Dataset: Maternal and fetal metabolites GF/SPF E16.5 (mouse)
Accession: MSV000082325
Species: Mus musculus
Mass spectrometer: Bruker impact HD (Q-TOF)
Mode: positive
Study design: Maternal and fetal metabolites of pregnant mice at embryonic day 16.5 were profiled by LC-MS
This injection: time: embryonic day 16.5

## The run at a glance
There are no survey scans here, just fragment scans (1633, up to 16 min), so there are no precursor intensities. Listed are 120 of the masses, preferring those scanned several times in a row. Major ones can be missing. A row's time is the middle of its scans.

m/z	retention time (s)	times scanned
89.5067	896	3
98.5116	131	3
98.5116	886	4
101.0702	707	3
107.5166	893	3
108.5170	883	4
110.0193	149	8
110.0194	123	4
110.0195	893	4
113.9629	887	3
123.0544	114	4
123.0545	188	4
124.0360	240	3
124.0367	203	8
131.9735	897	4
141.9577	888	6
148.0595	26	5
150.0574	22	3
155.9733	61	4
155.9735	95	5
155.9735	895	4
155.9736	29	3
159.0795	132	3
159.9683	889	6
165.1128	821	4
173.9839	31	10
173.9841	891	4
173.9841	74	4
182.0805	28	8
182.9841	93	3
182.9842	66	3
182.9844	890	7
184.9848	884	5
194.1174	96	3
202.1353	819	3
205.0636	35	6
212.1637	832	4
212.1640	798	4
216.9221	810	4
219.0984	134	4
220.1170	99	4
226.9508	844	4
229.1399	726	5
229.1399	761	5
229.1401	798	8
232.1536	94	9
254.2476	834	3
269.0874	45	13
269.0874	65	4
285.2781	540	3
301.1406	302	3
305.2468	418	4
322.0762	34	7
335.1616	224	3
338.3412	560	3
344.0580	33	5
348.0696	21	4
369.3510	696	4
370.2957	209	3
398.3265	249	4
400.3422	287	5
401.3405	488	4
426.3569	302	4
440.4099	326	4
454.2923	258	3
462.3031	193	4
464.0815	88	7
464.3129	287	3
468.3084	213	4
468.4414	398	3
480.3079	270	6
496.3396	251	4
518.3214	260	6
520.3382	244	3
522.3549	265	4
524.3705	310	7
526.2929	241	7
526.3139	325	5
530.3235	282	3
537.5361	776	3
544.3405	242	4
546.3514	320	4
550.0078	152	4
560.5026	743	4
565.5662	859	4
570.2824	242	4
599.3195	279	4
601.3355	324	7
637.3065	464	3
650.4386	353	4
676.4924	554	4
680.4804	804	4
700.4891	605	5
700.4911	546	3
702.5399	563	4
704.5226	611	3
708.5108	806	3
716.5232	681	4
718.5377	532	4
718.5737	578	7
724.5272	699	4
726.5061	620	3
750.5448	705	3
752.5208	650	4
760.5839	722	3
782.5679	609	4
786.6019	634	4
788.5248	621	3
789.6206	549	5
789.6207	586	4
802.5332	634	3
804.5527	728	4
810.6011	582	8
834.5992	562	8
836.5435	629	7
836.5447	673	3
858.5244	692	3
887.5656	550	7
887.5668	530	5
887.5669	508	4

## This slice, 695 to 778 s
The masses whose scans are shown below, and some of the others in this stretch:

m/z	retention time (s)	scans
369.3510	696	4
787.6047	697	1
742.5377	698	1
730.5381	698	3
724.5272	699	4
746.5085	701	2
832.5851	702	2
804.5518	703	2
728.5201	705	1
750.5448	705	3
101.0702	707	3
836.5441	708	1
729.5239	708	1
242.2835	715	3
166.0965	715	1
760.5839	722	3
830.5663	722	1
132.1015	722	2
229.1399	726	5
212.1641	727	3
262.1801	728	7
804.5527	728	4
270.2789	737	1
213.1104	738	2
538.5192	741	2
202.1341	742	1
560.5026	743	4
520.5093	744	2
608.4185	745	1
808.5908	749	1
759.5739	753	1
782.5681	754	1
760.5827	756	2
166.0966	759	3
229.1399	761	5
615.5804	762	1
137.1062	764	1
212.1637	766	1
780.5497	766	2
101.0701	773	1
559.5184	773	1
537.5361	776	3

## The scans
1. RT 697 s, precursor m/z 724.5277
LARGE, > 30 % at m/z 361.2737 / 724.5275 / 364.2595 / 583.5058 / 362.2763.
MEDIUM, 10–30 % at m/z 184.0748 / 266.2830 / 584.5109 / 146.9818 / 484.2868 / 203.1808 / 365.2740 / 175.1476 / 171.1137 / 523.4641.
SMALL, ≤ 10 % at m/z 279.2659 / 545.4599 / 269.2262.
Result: Composition C41H75NO7P+; not identified further. Class: Glycerophospholipids.
Fragment ions:
175.1476 C13H19+
184.0748 C12H10NO+
266.2830 C18H36N+
269.2262 C20H29+
279.2659 C19H35O+
361.2737 C23H37O3+
364.2595 C18H39NO4P+
583.5058 C39H67O3+
724.5275 C41H75NO7P+ precursor

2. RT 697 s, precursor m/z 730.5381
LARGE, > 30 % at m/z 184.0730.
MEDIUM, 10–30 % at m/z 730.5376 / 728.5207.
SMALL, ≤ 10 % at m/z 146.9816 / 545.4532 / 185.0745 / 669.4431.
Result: Likely formula C40H76NO8P ([M+H]+, ion C40H77NO8P+). Class: Glycerophospholipids.
Fragment ions:
184.0730 C5H15NO4P+
545.4532 C35H61O4+
730.5376 C40H77NO8P+ precursor

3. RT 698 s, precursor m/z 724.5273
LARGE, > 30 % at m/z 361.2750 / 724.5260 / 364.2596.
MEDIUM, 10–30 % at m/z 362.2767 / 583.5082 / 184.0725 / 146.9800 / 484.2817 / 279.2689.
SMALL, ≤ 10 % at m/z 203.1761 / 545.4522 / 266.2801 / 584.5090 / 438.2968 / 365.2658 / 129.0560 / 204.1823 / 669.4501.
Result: Composition C41H75NO7P+; not identified further. Class: Glycerophospholipids.
Fragment ions:
184.0725 C5H15NO4P+
361.2750 C26H35N+•
364.2596 C18H39NO4P+
438.2968 C21H45NO6P+
484.2817 C25H43NO6P+
545.4522 C35H61O4+
583.5082 C39H67O3+
724.5260 C41H75NO7P+ precursor

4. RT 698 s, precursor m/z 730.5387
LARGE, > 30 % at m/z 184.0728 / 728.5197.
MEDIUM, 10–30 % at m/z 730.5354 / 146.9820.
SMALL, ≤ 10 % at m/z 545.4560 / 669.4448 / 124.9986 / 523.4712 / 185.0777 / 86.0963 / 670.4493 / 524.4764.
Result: Likely formula C40H76NO8P ([M+H]+, ion C40H77NO8P+). Class: Glycerophospholipids.
Fragment ions:
86.0963 C5H12N+
124.9986 C2H6O4P+
184.0728 C5H15NO4P+
523.4712 C33H63O4+
545.4560 C35H61O4+
730.5354 C40H77NO8P+ precursor

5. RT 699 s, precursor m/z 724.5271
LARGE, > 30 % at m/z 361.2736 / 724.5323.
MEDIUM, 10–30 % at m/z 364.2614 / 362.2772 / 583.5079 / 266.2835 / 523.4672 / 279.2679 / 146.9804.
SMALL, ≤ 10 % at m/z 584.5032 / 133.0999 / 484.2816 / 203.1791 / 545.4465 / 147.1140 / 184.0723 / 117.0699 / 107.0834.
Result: Losses from the precursor: C2H8NO4P to 583.5079. Low-mass fragments fit 133.0999 C10H13+, 117.0699 C9H9+. Formula: undetermined. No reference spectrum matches.

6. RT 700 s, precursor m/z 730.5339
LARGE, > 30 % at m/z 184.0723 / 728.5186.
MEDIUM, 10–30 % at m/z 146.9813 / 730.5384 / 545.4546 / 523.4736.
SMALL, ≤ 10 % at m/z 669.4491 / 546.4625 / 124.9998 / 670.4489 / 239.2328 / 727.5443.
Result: Candidate ion formulas, none certain: C38H78NNaO8P+, score 0.18. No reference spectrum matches.

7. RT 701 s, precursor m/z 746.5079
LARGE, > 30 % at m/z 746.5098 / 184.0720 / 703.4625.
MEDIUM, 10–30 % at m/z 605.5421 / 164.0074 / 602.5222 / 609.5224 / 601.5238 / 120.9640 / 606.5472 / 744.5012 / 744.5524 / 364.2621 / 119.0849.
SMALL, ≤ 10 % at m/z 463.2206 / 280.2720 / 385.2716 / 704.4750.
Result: Ion formula probably C41H74NNaO7P+. Class: Glycerophospholipids.
Fragment ions:
119.0849 C9H11+
164.0074 C2H8NNaO4P+
364.2621 C25H34NO+
463.2206 C23H37NaO6P+
703.4625 C39H69NaO7P+ loss of C2H5N
704.4750 C39H70NaO7P+•
746.5098 C41H74NNaO7P+ precursor

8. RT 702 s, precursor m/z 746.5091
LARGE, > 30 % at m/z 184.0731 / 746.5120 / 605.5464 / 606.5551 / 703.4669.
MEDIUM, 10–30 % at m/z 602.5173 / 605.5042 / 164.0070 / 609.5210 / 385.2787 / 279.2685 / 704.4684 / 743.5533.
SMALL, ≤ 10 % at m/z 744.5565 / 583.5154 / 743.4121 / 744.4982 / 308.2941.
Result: The ion is best explained as C43H73NO7P+.
Fragment ions:
184.0731 C5H15NO4P+
279.2685 C19H35O+
308.2941 C20H38NO+
605.5042 C38H70O3P+
606.5551 C42H72NO+
609.5210 C41H69O3+
703.4669 C41H68O7P+ loss of C2H5N
746.5120 C43H73NO7P+ precursor

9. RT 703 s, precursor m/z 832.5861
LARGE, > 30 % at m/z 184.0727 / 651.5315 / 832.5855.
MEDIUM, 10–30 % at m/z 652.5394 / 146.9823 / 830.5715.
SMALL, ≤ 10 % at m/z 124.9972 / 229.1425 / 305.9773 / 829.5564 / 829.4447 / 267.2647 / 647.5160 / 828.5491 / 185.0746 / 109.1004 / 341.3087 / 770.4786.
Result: Likely formula C48H82NO8P ([M+H]+, ion C48H83NO8P+). Class: Glycerophospholipids.
Fragment ions:
184.0727 C5H15NO4P+
229.1425 C12H21O4+
832.5855 C48H83NO8P+ precursor

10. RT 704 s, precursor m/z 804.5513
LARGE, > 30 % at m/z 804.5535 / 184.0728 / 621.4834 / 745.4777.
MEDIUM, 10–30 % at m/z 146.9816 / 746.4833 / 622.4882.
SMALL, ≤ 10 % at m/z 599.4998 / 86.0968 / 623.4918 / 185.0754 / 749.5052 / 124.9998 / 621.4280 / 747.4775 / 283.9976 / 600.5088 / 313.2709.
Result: Losses from the precursor: C3H9N to 745.4777. Low-mass fragments fit 86.0968 C5H12N+. Formula: undetermined. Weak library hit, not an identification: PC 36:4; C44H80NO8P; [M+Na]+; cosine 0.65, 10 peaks.

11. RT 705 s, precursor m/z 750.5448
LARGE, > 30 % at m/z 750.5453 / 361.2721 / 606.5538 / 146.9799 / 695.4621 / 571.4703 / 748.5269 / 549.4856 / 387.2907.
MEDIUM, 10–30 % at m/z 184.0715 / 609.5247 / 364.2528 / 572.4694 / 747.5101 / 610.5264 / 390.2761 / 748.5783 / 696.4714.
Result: Losses from the precursor: C2H8NO4P to 609.5247. Formula: undetermined. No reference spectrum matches.

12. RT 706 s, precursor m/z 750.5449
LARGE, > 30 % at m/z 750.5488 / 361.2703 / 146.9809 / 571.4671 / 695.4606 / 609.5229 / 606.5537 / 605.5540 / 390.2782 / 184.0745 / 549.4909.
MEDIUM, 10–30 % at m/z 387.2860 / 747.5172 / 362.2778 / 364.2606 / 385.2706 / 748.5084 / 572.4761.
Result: Losses from the precursor: C2H8NO4P to 609.5229. Formula: undetermined. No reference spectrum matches.

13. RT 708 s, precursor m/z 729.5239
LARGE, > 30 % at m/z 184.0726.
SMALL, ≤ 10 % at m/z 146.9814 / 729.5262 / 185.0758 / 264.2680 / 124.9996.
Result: Ion formula probably C38H76NNaO8P+. Class: Glycerophospholipids. What was isolated is the M+1 isotope of that ion.

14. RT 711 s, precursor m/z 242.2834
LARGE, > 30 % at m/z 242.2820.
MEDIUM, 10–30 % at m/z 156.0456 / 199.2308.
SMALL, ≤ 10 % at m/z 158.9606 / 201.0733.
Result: Composition C16H36N+; not identified further.

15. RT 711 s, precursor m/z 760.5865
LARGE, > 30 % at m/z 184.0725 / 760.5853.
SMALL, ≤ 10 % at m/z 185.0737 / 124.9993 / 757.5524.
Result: phosphatidylcholine; PC 34:1; C42H82NO8P; [M+H]+.
Fragment ions:
124.9993 C2H6O4P+
184.0725 C5H15NO4P+
760.5853 C42H83NO8P+ precursor

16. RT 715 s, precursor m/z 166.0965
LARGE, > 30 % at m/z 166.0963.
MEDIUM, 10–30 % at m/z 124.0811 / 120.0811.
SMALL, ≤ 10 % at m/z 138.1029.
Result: Ion formula probably C8H12N3O+. A better scan would help confirm this.

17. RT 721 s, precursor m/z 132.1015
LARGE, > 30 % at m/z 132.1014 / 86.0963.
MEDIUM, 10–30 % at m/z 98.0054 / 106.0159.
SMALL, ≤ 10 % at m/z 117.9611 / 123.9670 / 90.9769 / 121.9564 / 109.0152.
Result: Likely formula C6H13NO2 ([M+H]+, ion C6H14NO2+). Class: Carboxylic acids and derivatives.
Fragment ions:
86.0963 C5H12N+ loss of CH2O2
132.1014 C6H14NO2+ precursor
Chance of each structure for C6H13NO2 [M+H]+:
Isoleucine, CCC(C)C(N)C(=O)O: 18%
Leucine, CC(C)CC(N)C(=O)O: 5%
not listed: 77%

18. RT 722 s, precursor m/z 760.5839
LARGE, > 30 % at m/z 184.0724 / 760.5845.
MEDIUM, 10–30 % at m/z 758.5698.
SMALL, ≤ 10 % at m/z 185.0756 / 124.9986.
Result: Fragments are those of a phosphatidylcholine. Mass fits PC 34:1, C42H82NO8P, as [M+H]+.
Fragment ions:
184.0724 C5H15NO4P+
760.5845 C42H83NO8P+ precursor

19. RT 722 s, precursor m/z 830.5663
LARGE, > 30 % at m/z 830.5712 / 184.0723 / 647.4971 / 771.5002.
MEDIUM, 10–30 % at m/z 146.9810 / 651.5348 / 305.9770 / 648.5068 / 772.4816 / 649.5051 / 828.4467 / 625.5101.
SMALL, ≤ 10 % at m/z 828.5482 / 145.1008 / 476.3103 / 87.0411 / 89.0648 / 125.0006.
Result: Low-mass fragments fit 145.1008 C11H13+. Formula: undetermined. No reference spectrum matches.

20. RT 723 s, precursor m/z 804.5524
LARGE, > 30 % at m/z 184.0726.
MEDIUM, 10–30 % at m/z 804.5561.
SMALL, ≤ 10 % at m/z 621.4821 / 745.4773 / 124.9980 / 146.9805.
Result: [M+H]+ of PC 38:7, C46H78NO8P.
Fragment ions:
184.0726 C5H15NO4P+
745.4773 C43H70O8P+ loss of C3H9N
804.5561 C46H79NO8P+ precursor

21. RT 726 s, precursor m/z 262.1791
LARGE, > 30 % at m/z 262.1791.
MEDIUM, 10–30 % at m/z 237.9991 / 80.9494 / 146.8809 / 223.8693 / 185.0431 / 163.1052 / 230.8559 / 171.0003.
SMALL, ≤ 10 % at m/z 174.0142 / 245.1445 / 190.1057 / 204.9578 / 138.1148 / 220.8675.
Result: Ion formula probably C16H24NO2+. A better scan would help confirm this.

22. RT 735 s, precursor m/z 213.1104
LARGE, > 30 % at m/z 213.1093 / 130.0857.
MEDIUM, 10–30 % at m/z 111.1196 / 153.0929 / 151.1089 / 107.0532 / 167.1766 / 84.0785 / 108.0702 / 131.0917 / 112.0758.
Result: Formula: undetermined. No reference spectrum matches.

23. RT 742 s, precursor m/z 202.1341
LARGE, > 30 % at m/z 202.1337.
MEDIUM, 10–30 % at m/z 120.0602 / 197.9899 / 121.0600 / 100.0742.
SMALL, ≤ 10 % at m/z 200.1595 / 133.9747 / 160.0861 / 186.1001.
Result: Losses from the precursor: C3H6 to 160.0861. Low-mass fragments fit 160.0861 C9H10N3+. Formula: undetermined. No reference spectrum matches.

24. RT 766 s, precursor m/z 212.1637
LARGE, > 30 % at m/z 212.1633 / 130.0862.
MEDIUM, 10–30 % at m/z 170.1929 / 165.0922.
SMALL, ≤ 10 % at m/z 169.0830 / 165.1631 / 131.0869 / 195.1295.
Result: Likely formula C12H21NO2 ([M+H]+, ion C12H22NO2+).
Fragment ions:
130.0862 C6H12NO2+ loss of C6H10
212.1633 C12H22NO2+ precursor

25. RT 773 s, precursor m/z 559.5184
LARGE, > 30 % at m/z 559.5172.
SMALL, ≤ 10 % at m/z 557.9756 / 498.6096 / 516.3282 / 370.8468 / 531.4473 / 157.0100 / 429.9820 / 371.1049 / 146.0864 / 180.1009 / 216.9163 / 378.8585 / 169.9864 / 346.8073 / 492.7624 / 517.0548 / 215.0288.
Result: Composition C34H68N2NaO2+; not identified further. Another ion of the same compound would help confirm this.

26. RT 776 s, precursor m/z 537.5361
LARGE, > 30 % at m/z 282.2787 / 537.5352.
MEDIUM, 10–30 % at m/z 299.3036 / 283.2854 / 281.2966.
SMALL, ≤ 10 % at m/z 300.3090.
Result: Tentatively N-[2-(hexadecanoylamino)ethyl]hexadecanamide, CCCCCCCCCCCCCCCC(=O)NCCNC(=O)CCCCCCCCCCCCCCC or a related isomer (C34H68N2O2, [M+H]+). Class: Fatty Acyls.
Fragment ions:
282.2787 C18H36NO+
299.3036 C18H39N2O+
537.5352 C34H69N2O2+ precursor

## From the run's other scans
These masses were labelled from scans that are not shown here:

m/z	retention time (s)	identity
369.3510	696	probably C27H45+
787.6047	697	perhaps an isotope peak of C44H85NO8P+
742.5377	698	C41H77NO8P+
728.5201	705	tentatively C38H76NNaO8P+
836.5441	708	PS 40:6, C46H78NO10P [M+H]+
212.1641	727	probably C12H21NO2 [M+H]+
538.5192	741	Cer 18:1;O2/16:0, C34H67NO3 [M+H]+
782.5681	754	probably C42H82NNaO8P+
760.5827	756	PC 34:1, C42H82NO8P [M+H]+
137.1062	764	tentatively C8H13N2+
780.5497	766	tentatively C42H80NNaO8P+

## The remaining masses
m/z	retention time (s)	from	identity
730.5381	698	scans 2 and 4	probably C40H76NO8P [M+H]+
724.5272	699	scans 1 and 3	C41H75NO7P+
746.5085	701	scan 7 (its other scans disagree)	tentatively C41H74NNaO7P+
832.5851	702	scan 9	probably C48H82NO8P [M+H]+
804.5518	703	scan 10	unlabelled
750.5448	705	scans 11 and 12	unlabelled
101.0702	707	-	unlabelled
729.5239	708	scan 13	perhaps an isotope peak of C38H76NNaO8P+
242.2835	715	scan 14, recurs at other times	probably C16H36N+ (perhaps background, or a peak's tail)
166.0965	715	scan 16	tentatively C8H12N3O+
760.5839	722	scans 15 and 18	PC 34:1, C42H82NO8P [M+H]+
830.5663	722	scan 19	unlabelled
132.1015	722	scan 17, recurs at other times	probably C6H13NO2 [M+H]+ (perhaps background, or a peak's tail)
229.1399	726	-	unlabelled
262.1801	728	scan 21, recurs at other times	tentatively C16H24NO2+ (perhaps background, or a peak's tail)
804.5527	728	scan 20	PC 38:7, C46H78NO8P [M+H]+
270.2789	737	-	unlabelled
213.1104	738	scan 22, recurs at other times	unlabelled (perhaps background, or a peak's tail)
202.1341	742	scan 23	unlabelled
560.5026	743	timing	probably [M+Na]+ of the molecule that gives 538.5192 (Cer 18:1;O2/16:0)
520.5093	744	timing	probably [M+H-H2O]+ of the molecule that gives 538.5192 (Cer 18:1;O2/16:0)
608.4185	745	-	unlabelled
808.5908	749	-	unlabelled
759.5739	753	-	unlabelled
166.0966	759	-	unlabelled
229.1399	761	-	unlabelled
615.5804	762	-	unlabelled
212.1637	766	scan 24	probably C12H21NO2 [M+H]+
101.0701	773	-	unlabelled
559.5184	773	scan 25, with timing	probably [M+Na]+ of the molecule that gives 537.5361 (tentatively N-[2-(hexadecanoylamino)ethyl]hexadecanamide or an isomer), usually a lab contaminant
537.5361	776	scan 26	tentatively N-[2-(hexadecanoylamino)ethyl]hexadecanamide or an isomer, C34H68N2O2 [M+H]+, usually a lab contaminant

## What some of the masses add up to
- At 741 s, 3 masses probably come from one molecule, Cer 18:1;O2/16:0 (C34H67NO3): 538.5192 [M+H]+, 560.5026 [M+Na]+ and 520.5093 [M+H-H2O]+.
- At 776 s, 2 masses probably come from one molecule, tentatively N-[2-(hexadecanoylamino)ethyl]hexadecanamide or an isomer (C34H68N2O2), usually a lab contaminant: 537.5361 [M+H]+ and 559.5184 [M+Na]+.